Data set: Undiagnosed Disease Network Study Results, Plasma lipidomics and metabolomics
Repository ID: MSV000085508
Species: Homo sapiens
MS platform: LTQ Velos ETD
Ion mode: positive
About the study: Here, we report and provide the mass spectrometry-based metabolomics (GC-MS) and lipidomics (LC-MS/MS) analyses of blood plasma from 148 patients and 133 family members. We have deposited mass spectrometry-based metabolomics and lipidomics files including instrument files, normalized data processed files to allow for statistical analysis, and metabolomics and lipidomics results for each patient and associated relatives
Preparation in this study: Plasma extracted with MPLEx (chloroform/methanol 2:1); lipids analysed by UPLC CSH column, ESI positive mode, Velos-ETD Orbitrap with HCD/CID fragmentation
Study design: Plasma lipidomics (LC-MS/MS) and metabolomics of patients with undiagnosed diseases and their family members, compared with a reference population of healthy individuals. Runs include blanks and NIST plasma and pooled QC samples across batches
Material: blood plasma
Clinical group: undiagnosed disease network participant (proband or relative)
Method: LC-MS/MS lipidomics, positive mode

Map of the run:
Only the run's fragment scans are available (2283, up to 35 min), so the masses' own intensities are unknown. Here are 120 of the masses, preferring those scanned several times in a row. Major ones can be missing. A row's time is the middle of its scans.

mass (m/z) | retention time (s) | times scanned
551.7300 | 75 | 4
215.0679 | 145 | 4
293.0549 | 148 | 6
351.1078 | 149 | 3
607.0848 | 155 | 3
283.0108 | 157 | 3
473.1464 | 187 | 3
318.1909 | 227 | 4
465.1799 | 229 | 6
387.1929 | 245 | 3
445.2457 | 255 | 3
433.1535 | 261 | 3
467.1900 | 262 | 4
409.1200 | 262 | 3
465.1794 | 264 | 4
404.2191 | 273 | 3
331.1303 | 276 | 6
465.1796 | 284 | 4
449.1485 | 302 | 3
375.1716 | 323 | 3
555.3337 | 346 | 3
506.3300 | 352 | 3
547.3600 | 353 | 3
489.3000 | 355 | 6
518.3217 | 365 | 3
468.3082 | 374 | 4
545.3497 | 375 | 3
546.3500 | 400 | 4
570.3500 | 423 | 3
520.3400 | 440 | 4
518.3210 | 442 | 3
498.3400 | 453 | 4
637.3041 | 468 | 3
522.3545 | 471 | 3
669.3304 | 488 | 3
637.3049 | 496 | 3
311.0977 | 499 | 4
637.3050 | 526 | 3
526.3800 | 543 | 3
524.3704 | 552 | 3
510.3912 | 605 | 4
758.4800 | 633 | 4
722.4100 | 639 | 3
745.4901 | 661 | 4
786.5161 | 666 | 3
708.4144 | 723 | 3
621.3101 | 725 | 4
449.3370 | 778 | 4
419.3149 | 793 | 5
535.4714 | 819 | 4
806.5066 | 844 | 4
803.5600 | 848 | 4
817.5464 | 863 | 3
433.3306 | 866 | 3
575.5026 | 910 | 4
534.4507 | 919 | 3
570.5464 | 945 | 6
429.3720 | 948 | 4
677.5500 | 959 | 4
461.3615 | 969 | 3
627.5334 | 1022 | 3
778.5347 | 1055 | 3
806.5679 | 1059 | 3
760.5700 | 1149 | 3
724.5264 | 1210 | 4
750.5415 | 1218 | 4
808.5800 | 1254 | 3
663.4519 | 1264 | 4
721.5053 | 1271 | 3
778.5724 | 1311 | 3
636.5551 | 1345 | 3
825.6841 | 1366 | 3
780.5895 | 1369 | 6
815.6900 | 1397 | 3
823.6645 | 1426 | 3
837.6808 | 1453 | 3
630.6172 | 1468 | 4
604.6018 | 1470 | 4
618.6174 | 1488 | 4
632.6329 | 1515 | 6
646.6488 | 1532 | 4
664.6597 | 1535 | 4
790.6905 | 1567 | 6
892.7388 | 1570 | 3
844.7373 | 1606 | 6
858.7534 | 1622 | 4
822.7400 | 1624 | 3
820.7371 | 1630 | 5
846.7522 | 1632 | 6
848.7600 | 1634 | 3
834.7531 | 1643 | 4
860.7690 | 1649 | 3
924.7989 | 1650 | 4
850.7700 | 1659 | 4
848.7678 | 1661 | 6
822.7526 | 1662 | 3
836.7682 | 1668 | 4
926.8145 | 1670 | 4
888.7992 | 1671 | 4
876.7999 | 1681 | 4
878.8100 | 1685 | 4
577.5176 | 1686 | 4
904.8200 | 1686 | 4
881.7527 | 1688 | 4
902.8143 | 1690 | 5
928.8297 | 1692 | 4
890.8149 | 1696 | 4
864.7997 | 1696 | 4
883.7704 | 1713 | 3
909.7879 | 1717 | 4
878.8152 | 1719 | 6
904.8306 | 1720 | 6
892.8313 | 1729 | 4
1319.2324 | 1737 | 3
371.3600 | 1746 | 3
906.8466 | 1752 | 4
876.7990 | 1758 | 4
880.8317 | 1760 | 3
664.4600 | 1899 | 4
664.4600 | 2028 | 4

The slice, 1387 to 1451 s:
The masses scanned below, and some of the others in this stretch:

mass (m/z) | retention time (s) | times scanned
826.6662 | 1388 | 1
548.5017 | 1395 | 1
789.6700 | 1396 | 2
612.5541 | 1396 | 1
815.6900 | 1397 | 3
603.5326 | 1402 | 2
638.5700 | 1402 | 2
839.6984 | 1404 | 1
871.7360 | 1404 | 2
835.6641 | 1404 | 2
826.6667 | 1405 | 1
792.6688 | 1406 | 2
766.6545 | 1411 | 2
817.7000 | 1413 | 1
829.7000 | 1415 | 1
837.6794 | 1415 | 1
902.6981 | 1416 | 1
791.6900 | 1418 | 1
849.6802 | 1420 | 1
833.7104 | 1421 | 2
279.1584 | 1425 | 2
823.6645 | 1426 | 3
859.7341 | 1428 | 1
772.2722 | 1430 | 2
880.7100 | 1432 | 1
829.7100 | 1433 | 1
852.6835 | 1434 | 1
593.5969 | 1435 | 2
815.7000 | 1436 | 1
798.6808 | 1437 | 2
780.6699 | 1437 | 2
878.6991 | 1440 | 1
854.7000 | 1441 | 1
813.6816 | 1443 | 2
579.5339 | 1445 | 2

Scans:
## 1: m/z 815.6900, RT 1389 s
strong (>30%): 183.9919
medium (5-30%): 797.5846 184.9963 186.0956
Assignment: Likely the lipid SM 42:2;O2 (C47H93N2O6P, [M+H]+). What was isolated is the M+2 isotope of that ion. (p = 0.71)

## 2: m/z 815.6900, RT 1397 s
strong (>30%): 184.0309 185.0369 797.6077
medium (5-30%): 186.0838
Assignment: A weak lead: SM 42:2;O2, C47H93N2O6P, [M+H]+. What was isolated is the M+2 isotope of that ion. (p = 0.55)

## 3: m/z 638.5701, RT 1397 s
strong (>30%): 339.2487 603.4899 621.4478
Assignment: The ion is C39H76NO5+. A better scan would help confirm this. Some main peaks are unassigned, so the spectrum may be mixed.

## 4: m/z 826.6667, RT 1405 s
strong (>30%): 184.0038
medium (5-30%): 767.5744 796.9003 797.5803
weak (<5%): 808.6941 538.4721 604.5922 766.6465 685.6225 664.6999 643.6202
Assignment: Ion formula probably C48H93NO7P+. A better scan would help confirm this.

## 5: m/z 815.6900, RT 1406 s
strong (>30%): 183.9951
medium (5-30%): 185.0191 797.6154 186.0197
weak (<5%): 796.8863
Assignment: Ion formula probably C47H94N2O6P+. What was isolated is the M+2 isotope of that ion.

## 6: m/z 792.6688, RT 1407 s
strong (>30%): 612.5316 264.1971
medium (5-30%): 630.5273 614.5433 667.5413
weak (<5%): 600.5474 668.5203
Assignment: Likely the lipid HexCer 42:2;O2 (C48H91NO8, [M+H-H2O]+). A better scan would help confirm this. (p = 0.76)

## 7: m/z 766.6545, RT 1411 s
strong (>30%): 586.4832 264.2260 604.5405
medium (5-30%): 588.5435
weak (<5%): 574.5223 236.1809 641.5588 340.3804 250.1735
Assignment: Ion formula probably C46H88NO7+. A better scan would help confirm this.

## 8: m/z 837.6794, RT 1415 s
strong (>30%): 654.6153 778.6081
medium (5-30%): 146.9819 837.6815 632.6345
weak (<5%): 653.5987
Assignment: Likely the lipid SM 42:1;O2 (C47H95N2O6P, [M+Na]+). (p = 0.87).
Peak assignments:
m/z 837.6815 C47H95N2NaO6P+ (precursor)
m/z 778.6081 C44H86NNaO6P+ loss of C3H9N
m/z 654.6153 C42H81NNaO2+
m/z 632.6345 C42H82NO2+
m/z 146.9819 C2H5NaO4P+

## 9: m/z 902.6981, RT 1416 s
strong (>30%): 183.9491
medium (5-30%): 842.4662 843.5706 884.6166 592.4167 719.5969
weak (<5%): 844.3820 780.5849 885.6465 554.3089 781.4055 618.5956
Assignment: Ion formula probably C54H97NO7P+. A better scan would help confirm this. Some main peaks are unassigned, so the spectrum may be mixed.

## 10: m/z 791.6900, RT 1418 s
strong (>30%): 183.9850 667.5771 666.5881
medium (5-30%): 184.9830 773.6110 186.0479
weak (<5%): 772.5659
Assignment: Ion formula probably C45H94N2O6P+. What was isolated is the M+2 isotope of that ion.

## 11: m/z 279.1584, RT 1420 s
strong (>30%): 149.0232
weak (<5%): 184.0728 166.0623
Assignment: C16H23O4+; most likely C16H22O4 as [M+H]+. No structure assigned. (p = 0.77).
Peak assignments:
m/z 149.0232 C8H5O3+
Ranked candidates for C16H22O4 [M+H]+:
Diisobutyl phthalate, CC(C)COC(=O)c1ccccc1C(=O)OCC(C)C, p=0.27
Dibutyl phthalate, CCCCOC(=O)c1ccccc1C(=O)OCCCC, p=0.06
Octyl hydrogen phthalate, CCCCCCCCOC(=O)c1ccccc1C(=O)O, p=0.05
other, p=0.62

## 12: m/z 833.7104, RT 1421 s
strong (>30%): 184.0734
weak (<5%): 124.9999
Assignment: A weak lead: PC O-39:1, C47H94NO7P, [M+NH4]+. A better scan would help confirm this. (p = 0.63).
Peak assignments:
m/z 184.0734 C5H15NO4P+
m/z 124.9999 C2H6O4P+

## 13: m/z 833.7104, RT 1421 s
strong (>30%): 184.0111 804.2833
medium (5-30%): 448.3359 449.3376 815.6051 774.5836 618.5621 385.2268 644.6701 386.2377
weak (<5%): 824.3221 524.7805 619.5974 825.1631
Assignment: Ion formula probably C47H98N2O7P+. A better scan would help confirm this.

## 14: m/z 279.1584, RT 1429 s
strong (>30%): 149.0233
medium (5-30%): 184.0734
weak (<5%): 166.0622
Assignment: C16H23O4+; most likely C16H22O4 as [M+H]+. No structure assigned. (p = 0.89). Likely class: Benzene and substituted derivatives.
Peak assignments:
m/z 149.0233 C8H5O3+
Ranked candidates for C16H22O4 [M+H]+:
Diisobutyl phthalate, CC(C)COC(=O)c1ccccc1C(=O)OCC(C)C, p=0.29
Dibutyl phthalate, CCCCOC(=O)c1ccccc1C(=O)OCCCC, p=0.07
Octyl hydrogen phthalate, CCCCCCCCOC(=O)c1ccccc1C(=O)O, p=0.06
other, p=0.58

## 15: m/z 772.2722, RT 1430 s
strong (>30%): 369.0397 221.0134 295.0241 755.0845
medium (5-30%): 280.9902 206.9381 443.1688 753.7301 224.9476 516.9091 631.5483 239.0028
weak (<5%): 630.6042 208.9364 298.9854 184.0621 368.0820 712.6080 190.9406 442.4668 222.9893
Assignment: Reads as siloxane background ion. A better scan would help confirm this. (p = 0.93)

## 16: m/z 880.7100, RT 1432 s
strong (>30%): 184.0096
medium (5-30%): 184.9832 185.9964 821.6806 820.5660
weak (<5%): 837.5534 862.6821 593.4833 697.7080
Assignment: The ion is C52H99NO7P+. A better scan would help confirm this.

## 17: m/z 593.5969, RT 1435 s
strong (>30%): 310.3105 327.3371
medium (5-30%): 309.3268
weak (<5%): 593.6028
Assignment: Likely CCCCCCCCCCCCCCCCCC(=O)NCCNC(=O)CCCCCCCCCCCCCCCCC or a close isomer (C38H76N2O2, [M+H]+). (p = 0.75).
Peak assignments:
m/z 593.6028 C38H77N2O2+ (precursor)
m/z 327.3371 C20H43N2O+
m/z 310.3105 C20H40NO+
m/z 309.3268 C20H41N2+

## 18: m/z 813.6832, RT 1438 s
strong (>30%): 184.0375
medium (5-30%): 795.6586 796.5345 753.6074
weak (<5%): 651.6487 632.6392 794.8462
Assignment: C47H94N2O6P+; most likely C47H93N2O6P as [M+H]+. No structure assigned. (p = 0.80).
Peak assignments:
m/z 184.0375 C4H11NO5P+

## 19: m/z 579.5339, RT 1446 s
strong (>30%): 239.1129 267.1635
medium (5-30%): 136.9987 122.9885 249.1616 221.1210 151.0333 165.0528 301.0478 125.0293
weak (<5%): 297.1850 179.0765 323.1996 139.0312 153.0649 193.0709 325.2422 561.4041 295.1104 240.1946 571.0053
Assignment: The ion is C37H71O4+. A better scan would help confirm this.

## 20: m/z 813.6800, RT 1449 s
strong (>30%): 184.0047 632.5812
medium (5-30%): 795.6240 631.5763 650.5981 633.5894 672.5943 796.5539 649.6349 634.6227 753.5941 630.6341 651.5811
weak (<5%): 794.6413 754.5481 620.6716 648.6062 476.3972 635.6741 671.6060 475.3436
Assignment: Ion formula probably C47H94N2O6P+. A better scan would help confirm this.

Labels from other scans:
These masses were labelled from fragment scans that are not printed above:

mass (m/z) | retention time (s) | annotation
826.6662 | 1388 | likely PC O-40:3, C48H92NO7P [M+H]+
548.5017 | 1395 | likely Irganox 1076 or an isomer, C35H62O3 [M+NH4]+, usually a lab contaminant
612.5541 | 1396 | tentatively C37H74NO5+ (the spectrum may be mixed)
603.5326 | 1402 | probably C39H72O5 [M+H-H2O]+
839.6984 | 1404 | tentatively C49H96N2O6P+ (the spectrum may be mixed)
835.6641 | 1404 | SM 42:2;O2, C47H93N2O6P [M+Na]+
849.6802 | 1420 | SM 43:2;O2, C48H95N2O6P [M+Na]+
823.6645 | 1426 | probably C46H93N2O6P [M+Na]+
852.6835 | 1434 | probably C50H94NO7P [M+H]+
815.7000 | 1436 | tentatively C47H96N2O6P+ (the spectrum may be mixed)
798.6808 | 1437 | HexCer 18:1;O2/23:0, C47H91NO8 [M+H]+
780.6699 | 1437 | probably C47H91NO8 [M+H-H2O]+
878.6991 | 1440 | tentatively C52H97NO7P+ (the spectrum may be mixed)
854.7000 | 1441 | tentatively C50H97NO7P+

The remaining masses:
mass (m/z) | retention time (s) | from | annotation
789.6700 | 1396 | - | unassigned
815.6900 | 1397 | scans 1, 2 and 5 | perhaps an isotope peak of C47H94N2O6P+
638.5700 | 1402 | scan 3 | probably C39H76NO5+ (the spectrum may be mixed)
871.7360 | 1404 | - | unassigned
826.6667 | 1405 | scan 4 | tentatively C48H93NO7P+
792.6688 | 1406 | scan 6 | likely HexCer 42:2;O2, C48H91NO8 [M+H-H2O]+
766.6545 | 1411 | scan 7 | tentatively C46H88NO7+
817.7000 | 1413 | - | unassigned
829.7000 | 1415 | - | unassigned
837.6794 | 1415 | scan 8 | likely SM 42:1;O2, C47H95N2O6P [M+Na]+
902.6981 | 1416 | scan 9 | tentatively C54H97NO7P+ (the spectrum may be mixed)
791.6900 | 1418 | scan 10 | perhaps an isotope peak of C45H94N2O6P+
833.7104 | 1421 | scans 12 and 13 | tentatively PC O-39:1, C47H94NO7P [M+NH4]+
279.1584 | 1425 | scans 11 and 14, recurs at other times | probably C16H22O4 [M+H]+ (perhaps background, or a peak's tail)
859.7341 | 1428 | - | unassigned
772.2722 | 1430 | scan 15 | probably a siloxane background ion
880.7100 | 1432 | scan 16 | probably C52H99NO7P+
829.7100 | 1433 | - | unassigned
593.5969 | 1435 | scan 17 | likely CCCCCCCCCCCCCCCCCC(=O)NCCNC(=O)CCCCCCCCCCCCCCCCC or an isomer, C38H76N2O2 [M+H]+, usually a lab contaminant
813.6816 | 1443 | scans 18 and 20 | probably C47H93N2O6P [M+H]+
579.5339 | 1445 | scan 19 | probably C37H71O4+